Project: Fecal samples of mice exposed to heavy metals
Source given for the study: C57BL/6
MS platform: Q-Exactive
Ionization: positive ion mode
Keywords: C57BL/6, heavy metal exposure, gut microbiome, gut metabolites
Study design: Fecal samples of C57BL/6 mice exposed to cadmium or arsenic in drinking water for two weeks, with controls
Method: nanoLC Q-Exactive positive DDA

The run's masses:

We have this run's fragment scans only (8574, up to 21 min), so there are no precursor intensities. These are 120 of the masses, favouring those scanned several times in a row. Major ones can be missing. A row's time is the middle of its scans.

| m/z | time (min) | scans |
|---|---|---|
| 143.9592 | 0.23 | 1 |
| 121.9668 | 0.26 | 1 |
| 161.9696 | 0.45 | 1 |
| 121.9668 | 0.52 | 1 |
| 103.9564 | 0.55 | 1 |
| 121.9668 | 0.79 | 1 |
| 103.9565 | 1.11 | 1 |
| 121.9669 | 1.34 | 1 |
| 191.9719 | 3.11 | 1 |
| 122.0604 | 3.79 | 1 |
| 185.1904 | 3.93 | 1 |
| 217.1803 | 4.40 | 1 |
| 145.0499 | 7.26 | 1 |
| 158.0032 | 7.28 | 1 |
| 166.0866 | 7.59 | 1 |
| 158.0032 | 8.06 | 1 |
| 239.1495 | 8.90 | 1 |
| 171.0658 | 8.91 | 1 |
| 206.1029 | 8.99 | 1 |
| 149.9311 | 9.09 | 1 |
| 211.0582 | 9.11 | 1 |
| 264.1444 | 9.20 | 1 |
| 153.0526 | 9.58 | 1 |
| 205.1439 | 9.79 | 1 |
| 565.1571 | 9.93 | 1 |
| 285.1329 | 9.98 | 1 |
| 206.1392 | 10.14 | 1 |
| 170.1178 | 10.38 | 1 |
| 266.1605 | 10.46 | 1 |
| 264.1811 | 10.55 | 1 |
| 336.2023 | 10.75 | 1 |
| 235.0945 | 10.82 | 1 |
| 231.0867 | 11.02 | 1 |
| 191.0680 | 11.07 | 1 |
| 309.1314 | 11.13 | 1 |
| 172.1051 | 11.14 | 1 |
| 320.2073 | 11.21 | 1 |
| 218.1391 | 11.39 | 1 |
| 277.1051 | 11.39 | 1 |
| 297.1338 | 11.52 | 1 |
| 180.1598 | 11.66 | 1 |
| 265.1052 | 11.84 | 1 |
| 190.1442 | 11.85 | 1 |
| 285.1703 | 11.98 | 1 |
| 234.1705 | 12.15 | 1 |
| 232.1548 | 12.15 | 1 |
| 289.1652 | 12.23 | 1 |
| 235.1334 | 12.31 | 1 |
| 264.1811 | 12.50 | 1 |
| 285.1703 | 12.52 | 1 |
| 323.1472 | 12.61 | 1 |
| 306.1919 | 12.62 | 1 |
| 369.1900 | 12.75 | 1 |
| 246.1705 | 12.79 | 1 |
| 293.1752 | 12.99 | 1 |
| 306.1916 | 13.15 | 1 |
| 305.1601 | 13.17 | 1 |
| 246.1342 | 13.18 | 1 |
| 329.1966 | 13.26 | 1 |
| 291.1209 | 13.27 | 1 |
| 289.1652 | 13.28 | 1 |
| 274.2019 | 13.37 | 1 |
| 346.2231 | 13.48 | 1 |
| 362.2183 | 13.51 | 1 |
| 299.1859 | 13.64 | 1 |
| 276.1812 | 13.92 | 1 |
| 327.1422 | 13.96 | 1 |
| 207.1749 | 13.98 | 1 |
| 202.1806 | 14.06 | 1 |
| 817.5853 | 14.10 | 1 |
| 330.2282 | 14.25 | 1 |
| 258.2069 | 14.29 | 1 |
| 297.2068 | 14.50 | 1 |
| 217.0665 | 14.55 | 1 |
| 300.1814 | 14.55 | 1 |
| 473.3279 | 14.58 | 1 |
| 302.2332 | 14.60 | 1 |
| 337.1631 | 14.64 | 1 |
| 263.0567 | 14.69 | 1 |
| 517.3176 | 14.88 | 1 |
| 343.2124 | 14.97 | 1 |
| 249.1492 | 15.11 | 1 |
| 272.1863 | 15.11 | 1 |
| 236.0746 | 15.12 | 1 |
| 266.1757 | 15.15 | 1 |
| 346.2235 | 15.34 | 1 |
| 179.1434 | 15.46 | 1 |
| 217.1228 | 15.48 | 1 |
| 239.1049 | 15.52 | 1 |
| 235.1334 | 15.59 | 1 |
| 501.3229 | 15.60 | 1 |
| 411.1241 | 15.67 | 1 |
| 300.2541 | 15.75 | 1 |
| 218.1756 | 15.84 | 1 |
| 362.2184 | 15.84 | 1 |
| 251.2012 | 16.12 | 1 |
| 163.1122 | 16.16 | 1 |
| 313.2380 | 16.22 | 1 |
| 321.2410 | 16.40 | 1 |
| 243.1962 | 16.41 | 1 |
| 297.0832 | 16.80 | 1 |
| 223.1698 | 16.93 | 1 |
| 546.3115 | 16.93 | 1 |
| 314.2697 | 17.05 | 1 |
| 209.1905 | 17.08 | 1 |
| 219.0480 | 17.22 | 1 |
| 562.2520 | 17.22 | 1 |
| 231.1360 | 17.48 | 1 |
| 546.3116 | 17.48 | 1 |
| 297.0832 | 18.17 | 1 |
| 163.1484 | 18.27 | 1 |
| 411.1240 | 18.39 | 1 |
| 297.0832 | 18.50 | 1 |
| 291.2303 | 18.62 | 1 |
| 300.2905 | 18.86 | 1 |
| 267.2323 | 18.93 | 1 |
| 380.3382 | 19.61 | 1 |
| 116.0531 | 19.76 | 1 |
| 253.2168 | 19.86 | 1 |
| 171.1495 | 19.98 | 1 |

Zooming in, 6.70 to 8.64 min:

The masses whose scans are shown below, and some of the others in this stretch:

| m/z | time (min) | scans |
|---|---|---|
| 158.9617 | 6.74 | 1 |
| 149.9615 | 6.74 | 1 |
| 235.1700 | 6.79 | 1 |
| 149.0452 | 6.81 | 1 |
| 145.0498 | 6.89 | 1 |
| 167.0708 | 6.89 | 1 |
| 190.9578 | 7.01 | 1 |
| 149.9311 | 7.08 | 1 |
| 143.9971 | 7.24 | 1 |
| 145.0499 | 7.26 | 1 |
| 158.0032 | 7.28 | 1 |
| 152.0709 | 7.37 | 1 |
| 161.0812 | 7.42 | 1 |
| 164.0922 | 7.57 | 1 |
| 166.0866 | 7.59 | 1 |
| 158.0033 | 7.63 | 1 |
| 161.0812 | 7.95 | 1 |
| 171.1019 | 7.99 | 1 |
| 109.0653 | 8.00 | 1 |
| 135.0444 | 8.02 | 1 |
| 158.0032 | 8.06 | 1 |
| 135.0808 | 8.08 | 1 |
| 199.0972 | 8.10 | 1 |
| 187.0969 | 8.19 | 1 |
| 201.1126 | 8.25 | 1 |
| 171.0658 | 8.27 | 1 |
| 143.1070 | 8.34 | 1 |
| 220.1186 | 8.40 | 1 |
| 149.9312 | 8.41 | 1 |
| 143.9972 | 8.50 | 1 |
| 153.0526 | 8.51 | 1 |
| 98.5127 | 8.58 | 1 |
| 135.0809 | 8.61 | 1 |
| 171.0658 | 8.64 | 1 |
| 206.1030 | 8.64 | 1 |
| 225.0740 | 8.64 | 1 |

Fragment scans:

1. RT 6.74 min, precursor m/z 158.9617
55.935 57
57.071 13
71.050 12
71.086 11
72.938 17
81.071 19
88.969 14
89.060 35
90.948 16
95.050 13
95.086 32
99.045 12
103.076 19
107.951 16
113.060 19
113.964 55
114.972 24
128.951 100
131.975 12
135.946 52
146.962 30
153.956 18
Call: Reads as salt cluster ion.

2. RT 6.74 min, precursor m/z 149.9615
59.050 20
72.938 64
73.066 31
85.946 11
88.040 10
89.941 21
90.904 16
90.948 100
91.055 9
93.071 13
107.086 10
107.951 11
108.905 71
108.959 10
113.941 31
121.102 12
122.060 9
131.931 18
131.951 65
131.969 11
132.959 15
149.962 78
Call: Likely iron adduct ion: FeC2H6O4+.

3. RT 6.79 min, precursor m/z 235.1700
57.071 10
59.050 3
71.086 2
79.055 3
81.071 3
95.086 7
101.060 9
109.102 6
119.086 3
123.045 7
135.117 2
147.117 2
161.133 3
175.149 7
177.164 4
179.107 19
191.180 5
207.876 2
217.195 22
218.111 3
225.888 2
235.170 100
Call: Ion C15H23O2+, likely [M+H]+ of C15H22O2; structure open.
Peak assignments: m/z 57.071 C4H9+ | m/z 59.050 C3H7O+ | m/z 71.086 C5H11+ | m/z 79.055 C6H7+ | m/z 81.071 C6H9+ | m/z 95.086 C7H11+ | m/z 101.060 C5H9O2+ | m/z 109.102 C8H13+ | m/z 119.086 C9H11+ | m/z 123.045 C7H7O2+ | m/z 135.117 C10H15+ | m/z 147.117 C11H15+ (C4H8O2 lost) | m/z 161.133 C12H17+ (C3H6O2 lost) | m/z 175.149 C13H19+ (C2H4O2 lost) | m/z 177.164 C13H21+ (C2H2O2 lost) | m/z 179.107 C11H15O2+ (C4H8 lost) | m/z 191.180 C14H23+ (CO2 lost) | m/z 235.170 precursor

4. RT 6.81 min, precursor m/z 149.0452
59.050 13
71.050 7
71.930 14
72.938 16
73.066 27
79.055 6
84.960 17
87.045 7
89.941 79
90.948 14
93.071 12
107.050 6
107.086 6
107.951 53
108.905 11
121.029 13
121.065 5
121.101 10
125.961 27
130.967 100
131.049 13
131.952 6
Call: Ion C5H9O5+, likely [M+H]+ of C5H8O5; structure open. Much of the strong signal is not assigned to this ion.

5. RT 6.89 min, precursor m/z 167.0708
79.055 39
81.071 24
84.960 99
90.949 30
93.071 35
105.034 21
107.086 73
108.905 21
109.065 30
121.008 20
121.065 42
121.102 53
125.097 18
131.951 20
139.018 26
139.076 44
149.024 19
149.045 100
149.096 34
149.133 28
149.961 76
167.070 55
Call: Ion C9H11O3+, likely [M+H]+ of C9H10O3; structure open.

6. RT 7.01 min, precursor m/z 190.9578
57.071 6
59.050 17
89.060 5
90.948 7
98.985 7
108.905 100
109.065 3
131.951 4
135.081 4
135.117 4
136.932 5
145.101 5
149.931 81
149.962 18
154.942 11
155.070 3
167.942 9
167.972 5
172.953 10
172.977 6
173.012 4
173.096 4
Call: No confident match or formula.

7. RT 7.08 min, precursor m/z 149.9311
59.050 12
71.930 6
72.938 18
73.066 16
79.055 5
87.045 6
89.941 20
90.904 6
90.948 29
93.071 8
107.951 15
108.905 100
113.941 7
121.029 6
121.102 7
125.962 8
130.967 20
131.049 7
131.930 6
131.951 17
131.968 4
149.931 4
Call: Reads as inorganic or metal-containing ion.

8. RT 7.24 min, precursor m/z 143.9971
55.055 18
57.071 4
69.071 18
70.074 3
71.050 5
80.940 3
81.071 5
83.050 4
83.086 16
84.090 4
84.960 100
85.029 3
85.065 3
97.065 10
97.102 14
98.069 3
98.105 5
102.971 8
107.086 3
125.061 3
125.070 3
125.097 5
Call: Unknown.

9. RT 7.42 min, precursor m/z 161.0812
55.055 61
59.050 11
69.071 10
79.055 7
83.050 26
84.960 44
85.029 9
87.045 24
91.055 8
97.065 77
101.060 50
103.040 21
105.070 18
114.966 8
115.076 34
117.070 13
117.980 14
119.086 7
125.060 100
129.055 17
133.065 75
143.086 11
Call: Ion C7H13O4+, likely [M+H]+ of C7H12O4; structure open.
Peak assignments: m/z 55.055 C4H7+ | m/z 59.050 C3H7O+ | m/z 69.071 C5H9+ (C2H4O4 lost) | m/z 79.055 C6H7+ | m/z 83.050 C5H7O+ (C2H6O3 lost) | m/z 85.029 C4H5O2+ (C3H8O2 lost) | m/z 87.045 C4H7O2+ (C3H6O2 lost) | m/z 97.065 C6H9O+ (CH2O2 + H2O lost) | m/z 101.060 C5H9O2+ (C2H4O2 lost) | m/z 103.040 C4H7O3+ (C3H6O lost) | m/z 115.076 C6H11O2+ (CH2O2 lost) | m/z 125.060 C7H9O2+ (2 H2O lost) | m/z 129.055 C6H9O3+ (CH4O lost)

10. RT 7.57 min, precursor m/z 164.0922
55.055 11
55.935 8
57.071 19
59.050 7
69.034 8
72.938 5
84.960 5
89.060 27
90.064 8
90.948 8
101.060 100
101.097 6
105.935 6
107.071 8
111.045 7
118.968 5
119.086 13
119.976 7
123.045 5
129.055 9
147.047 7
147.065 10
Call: Composition C6H14NO4+; not identified further.
Peak assignments: m/z 55.055 C4H7+ | m/z 57.071 C4H9+ | m/z 59.050 C3H7O+ | m/z 69.034 C4H5O+ | m/z 89.060 C4H9O2+ (C2H5NO2 lost) | m/z 101.060 C5H9O2+ (CH5NO2 lost) | m/z 107.071 C4H11O3+ (C2H3NO lost) | m/z 111.045 C6H7O2+ (2 H2O + NH3 lost) | m/z 129.055 C6H9O3+ (H2O + NH3 lost) | m/z 147.065 C6H11O4+ (NH3 lost)

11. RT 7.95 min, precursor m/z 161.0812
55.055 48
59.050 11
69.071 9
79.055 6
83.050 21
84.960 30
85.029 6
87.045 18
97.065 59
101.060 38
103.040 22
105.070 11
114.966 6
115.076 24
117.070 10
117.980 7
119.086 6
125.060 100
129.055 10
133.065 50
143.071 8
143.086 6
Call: Ion C7H13O4+, likely [M+H]+ of C7H12O4; structure open.
Peak assignments: m/z 55.055 C4H7+ | m/z 59.050 C3H7O+ | m/z 69.071 C5H9+ (C2H4O4 lost) | m/z 79.055 C6H7+ | m/z 83.050 C5H7O+ (C2H6O3 lost) | m/z 85.029 C4H5O2+ (C3H8O2 lost) | m/z 87.045 C4H7O2+ (C3H6O2 lost) | m/z 97.065 C6H9O+ (CH2O2 + H2O lost) | m/z 101.060 C5H9O2+ (C2H4O2 lost) | m/z 103.040 C4H7O3+ (C3H6O lost) | m/z 115.076 C6H11O2+ (CH2O2 lost) | m/z 125.060 C7H9O2+ (2 H2O lost) | m/z 129.055 C6H9O3+ (CH4O lost) | m/z 143.071 C7H11O3+ (H2O lost)

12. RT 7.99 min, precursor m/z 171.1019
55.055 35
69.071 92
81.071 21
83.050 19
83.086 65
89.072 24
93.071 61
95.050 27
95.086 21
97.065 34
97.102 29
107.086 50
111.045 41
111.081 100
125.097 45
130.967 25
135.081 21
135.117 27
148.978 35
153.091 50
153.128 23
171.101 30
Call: Ion C9H15O3+, likely [M+H]+ of C9H14O3; structure open.
Peak assignments: m/z 55.055 C4H7+ | m/z 69.071 C5H9+ | m/z 81.071 C6H9+ (C3H6O3 lost) | m/z 83.050 C5H7O+ (C4H8O2 lost) | m/z 83.086 C6H11+ (C3H4O3 lost) | m/z 93.071 C7H9+ (C2H6O3 lost) | m/z 95.050 C6H7O+ (C3H8O2 lost) | m/z 95.086 C7H11+ (C2H4O3 lost) | m/z 97.065 C6H9O+ (C3H6O2 lost) | m/z 97.102 C7H13+ (C2H2O3 lost) | m/z 107.086 C8H11+ (CH2O2 + H2O lost) | m/z 111.045 C6H7O2+ (C3H8O lost) | m/z 111.081 C7H11O+ (C2H4O2 lost) | m/z 125.097 C8H13O+ (CH2O2 lost) | m/z 135.081 C9H11O+ (2 H2O lost) | m/z 153.091 C9H13O2+ (H2O lost) | m/z 171.101 precursor
Structure candidates for C9H14O3 [M+H]+, most likely first: 4-hydroxybut-2-enyl 2-methylbut-2-enoate, CC=C(C)C(=O)OCC=CCO: 18% | [(Z)-hex-2-enyl] 2-oxopropanoate, CCCC=CCOC(=O)C(C)=O: 4% | not listed: 78%

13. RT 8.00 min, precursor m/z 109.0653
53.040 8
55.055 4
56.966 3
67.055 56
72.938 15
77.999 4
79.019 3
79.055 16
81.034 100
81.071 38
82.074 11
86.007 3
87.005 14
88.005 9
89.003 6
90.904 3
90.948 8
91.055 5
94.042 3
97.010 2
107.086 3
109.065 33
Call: Ion C7H9O+, likely [M+H]+ of C7H8O; structure open.
Peak assignments: m/z 53.040 C4H5+ (C3H4O lost) | m/z 67.055 C5H7+ (C2H2O lost) | m/z 79.055 C6H7+ (CH2O lost) | m/z 81.034 C5H5O+ (C2H4 lost) | m/z 81.071 C6H9+ (CO lost) | m/z 91.055 C7H7+ (H2O lost) | m/z 109.065 precursor
Structure candidates for C7H8O [M+H]+, most likely first: 2-Allylfuran, C=CCc1ccco1: 6% | 3-prop-2-enylfuran, C=CCc1ccoc1: 4% | not listed: 90%

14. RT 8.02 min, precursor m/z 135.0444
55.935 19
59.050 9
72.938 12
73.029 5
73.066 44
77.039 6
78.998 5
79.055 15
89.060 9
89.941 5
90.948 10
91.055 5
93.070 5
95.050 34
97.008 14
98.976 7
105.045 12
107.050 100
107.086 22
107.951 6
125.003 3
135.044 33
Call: Composition C8H7O2+; not identified further.
Peak assignments: m/z 77.039 C6H5+ (C2H2O2 lost) | m/z 79.055 C6H7+ (C2O2 lost) | m/z 91.055 C7H7+ (CO2 lost) | m/z 107.050 C7H7O+ (CO lost) | m/z 135.044 precursor

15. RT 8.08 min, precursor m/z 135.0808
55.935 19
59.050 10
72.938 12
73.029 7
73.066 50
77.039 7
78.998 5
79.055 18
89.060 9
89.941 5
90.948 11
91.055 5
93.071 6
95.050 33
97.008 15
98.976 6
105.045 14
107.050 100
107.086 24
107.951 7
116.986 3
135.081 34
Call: Composition C9H11O+; not identified further.
Peak assignments: m/z 59.050 C3H7O+ (C6H4 lost) | m/z 77.039 C6H5+ (C3H6O lost) | m/z 79.055 C6H7+ (C3H4O lost) | m/z 91.055 C7H7+ (C2H4O lost) | m/z 93.071 C7H9+ (C2H2O lost) | m/z 95.050 C6H7O+ (C3H4 lost) | m/z 107.050 C7H7O+ (C2H4 lost) | m/z 107.086 C8H11+ (CO lost) | m/z 135.081 precursor

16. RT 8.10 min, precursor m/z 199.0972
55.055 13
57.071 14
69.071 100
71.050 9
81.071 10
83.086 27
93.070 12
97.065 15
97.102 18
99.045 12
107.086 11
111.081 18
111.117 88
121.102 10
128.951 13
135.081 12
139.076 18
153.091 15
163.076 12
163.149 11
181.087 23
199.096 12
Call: Composition C10H15O4+; not identified further.
Peak assignments: m/z 55.055 C4H7+ | m/z 57.071 C4H9+ | m/z 69.071 C5H9+ | m/z 71.050 C4H7O+ | m/z 81.071 C6H9+ | m/z 83.086 C6H11+ | m/z 93.070 C7H9+ | m/z 97.065 C6H9O+ | m/z 97.102 C7H13+ | m/z 99.045 C5H7O2+ | m/z 107.086 C8H11+ (C2H4O4 lost) | m/z 111.081 C7H11O+ (C3H4O3 lost) | m/z 111.117 C8H15+ (C2O4 lost) | m/z 121.102 C9H13+ (CH2O4 lost) | m/z 135.081 C9H11O+ (CH2O2 + H2O lost) | m/z 139.076 C8H11O2+ (C2H4O2 lost) | m/z 153.091 C9H13O2+ (CH2O2 lost) | m/z 163.076 C10H11O2+ (2 H2O lost) | m/z 181.087 C10H13O3+ (H2O lost) | m/z 199.096 precursor

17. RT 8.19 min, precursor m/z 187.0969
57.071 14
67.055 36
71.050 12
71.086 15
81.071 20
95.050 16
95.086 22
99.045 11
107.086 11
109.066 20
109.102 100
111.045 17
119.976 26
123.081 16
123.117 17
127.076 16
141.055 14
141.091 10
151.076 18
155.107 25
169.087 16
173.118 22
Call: Composition C9H15O4+; not identified further.
Peak assignments: m/z 57.071 C4H9+ | m/z 67.055 C5H7+ | m/z 71.050 C4H7O+ | m/z 71.086 C5H11+ | m/z 81.071 C6H9+ | m/z 95.050 C6H7O+ (C3H8O3 lost) | m/z 95.086 C7H11+ (C2H4O4 lost) | m/z 99.045 C5H7O2+ (C4H8O2 lost) | m/z 107.086 C8H11+ (CH4O4 lost) | m/z 109.066 C7H9O+ (C2H6O3 lost) | m/z 109.102 C8H13+ (CH2O4 lost) | m/z 111.045 C6H7O2+ (C3H8O2 lost) | m/z 123.081 C8H11O+ (CH2O2 + H2O lost) | m/z 127.076 C7H11O2+ (C2H4O2 lost) | m/z 141.055 C7H9O3+ (C2H6O lost) | m/z 141.091 C8H13O2+ (CH2O2 lost) | m/z 151.076 C9H11O2+ (2 H2O lost) | m/z 169.087 C9H13O3+ (H2O lost)

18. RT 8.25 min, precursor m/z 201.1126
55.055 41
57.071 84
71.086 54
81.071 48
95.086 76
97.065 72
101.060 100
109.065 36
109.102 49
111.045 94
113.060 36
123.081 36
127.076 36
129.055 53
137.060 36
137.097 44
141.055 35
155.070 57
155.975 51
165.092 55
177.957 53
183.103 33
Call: Composition C10H17O4+; not identified further.
Peak assignments: m/z 55.055 C4H7+ | m/z 57.071 C4H9+ | m/z 71.086 C5H11+ | m/z 81.071 C6H9+ | m/z 95.086 C7H11+ | m/z 97.065 C6H9O+ | m/z 101.060 C5H9O2+ | m/z 109.065 C7H9O+ (C3H8O3 lost) | m/z 109.102 C8H13+ (C2H4O4 lost) | m/z 111.045 C6H7O2+ (C4H10O2 lost) | m/z 113.060 C6H9O2+ (C4H8O2 lost) | m/z 123.081 C8H11O+ (C2H6O3 lost) | m/z 127.076 C7H11O2+ (C3H6O2 lost) | m/z 129.055 C6H9O3+ (C4H8O lost) | m/z 137.060 C8H9O2+ | m/z 137.097 C9H13O+ (CH2O2 + H2O lost) | m/z 141.055 C7H9O3+ (C3H8O lost) | m/z 155.070 C8H11O3+ (C2H6O lost) | m/z 165.092 C10H13O2+ (2 H2O lost) | m/z 183.103 C10H15O3+ (H2O lost)

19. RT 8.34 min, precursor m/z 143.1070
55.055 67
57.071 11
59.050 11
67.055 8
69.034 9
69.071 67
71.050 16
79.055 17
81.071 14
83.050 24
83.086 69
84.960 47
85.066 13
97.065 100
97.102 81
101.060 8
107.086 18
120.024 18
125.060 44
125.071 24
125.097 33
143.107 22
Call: Ion C8H15O2+, likely [M+H]+ of C8H14O2; structure open.
Peak assignments: m/z 55.055 C4H7+ (C4H8O2 lost) | m/z 57.071 C4H9+ (C4H6O2 lost) | m/z 59.050 C3H7O+ (C5H8O lost) | m/z 67.055 C5H7+ (C3H8O2 lost) | m/z 69.034 C4H5O+ (C4H10O lost) | m/z 69.071 C5H9+ (C3H6O2 lost) | m/z 71.050 C4H7O+ (C4H8O lost) | m/z 79.055 C6H7+ | m/z 81.071 C6H9+ (C2H6O2 lost) | m/z 83.050 C5H7O+ (C3H8O lost) | m/z 83.086 C6H11+ (C2H4O2 lost) | m/z 85.066 C5H9O+ (C3H6O lost) | m/z 97.065 C6H9O+ (C2H6O lost) | m/z 97.102 C7H13+ (CH2O2 lost) | m/z 101.060 C5H9O2+ (C3H6 lost) | m/z 107.086 C8H11+ (2 H2O lost) | m/z 125.097 C8H13O+ (H2O lost) | m/z 143.107 precursor

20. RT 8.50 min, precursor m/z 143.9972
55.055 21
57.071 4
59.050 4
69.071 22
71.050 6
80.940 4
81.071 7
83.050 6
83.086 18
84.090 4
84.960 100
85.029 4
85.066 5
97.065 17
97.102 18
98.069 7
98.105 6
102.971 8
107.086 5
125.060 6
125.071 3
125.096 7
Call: Unknown.

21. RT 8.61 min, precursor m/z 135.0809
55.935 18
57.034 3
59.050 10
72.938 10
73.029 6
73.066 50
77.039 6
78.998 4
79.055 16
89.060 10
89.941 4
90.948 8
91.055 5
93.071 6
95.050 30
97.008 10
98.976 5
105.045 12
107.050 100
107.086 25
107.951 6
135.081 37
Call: Composition C9H11O+; not identified further.
Peak assignments: m/z 59.050 C3H7O+ (C6H4 lost) | m/z 77.039 C6H5+ (C3H6O lost) | m/z 79.055 C6H7+ (C3H4O lost) | m/z 91.055 C7H7+ (C2H4O lost) | m/z 93.071 C7H9+ (C2H2O lost) | m/z 95.050 C6H7O+ (C3H4 lost) | m/z 107.050 C7H7O+ (C2H4 lost) | m/z 107.086 C8H11+ (CO lost) | m/z 135.081 precursor

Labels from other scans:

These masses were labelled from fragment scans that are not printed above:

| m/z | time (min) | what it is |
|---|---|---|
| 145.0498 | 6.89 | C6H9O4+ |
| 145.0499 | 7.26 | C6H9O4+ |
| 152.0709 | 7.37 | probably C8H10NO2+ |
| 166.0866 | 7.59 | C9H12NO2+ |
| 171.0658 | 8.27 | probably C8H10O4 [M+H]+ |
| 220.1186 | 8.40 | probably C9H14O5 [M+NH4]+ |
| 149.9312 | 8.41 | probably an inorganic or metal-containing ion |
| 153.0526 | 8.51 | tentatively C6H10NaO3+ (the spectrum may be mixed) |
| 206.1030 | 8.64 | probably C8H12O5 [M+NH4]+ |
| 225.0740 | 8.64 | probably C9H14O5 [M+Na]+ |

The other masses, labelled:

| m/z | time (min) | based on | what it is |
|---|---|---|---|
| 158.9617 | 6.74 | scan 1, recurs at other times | probably a salt cluster ion (perhaps background, or a peak's tail) |
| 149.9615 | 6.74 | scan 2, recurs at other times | probably an iron adduct ion (perhaps background, or a peak's tail) |
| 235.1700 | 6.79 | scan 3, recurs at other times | probably C15H22O2 [M+H]+ (perhaps background, or a peak's tail) |
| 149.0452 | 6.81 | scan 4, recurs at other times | probably C5H8O5 [M+H]+ (the spectrum may be mixed) (perhaps background, or a peak's tail) |
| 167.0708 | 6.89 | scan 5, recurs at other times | probably C9H10O3 [M+H]+ (perhaps background, or a peak's tail) |
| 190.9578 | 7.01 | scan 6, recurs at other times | not assigned (perhaps background, or a peak's tail) |
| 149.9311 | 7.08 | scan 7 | probably an inorganic or metal-containing ion |
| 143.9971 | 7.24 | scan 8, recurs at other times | not assigned (perhaps background, or a peak's tail) |
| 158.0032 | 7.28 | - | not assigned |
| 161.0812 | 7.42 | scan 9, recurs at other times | probably C7H12O4 [M+H]+ (perhaps background, or a peak's tail) |
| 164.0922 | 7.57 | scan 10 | C6H14NO4+ |
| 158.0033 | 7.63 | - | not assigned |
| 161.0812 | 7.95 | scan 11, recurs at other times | probably C7H12O4 [M+H]+ (perhaps background, or a peak's tail) |
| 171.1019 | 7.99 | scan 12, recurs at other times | probably C9H14O3 [M+H]+ (perhaps background, or a peak's tail) |
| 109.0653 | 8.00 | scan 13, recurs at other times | probably C7H8O [M+H]+ (perhaps background, or a peak's tail) |
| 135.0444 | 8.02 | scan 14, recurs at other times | C8H7O2+ (perhaps background, or a peak's tail) |
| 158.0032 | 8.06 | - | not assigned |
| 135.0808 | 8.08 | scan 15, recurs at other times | C9H11O+ (perhaps background, or a peak's tail) |
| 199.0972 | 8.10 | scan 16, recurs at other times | C10H15O4+ (perhaps background, or a peak's tail) |
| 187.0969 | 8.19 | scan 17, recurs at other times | C9H15O4+ (perhaps background, or a peak's tail) |
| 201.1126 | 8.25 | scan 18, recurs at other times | C10H17O4+ (perhaps background, or a peak's tail) |
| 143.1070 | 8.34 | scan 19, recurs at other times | probably C8H14O2 [M+H]+ (perhaps background, or a peak's tail) |
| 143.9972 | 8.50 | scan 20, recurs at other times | not assigned (perhaps background, or a peak's tail) |
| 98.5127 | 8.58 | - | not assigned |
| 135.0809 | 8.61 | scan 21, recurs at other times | C9H11O+ (perhaps background, or a peak's tail) |
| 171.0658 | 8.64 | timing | probably [M+H-H2O]+ of the molecule that gives 206.1030 (C8H12O5) |

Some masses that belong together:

- At 8.64 min, 2 masses probably come from one molecule, C8H12O5: 206.1030 [M+NH4]+ and 171.0658 [M+H-H2O]+.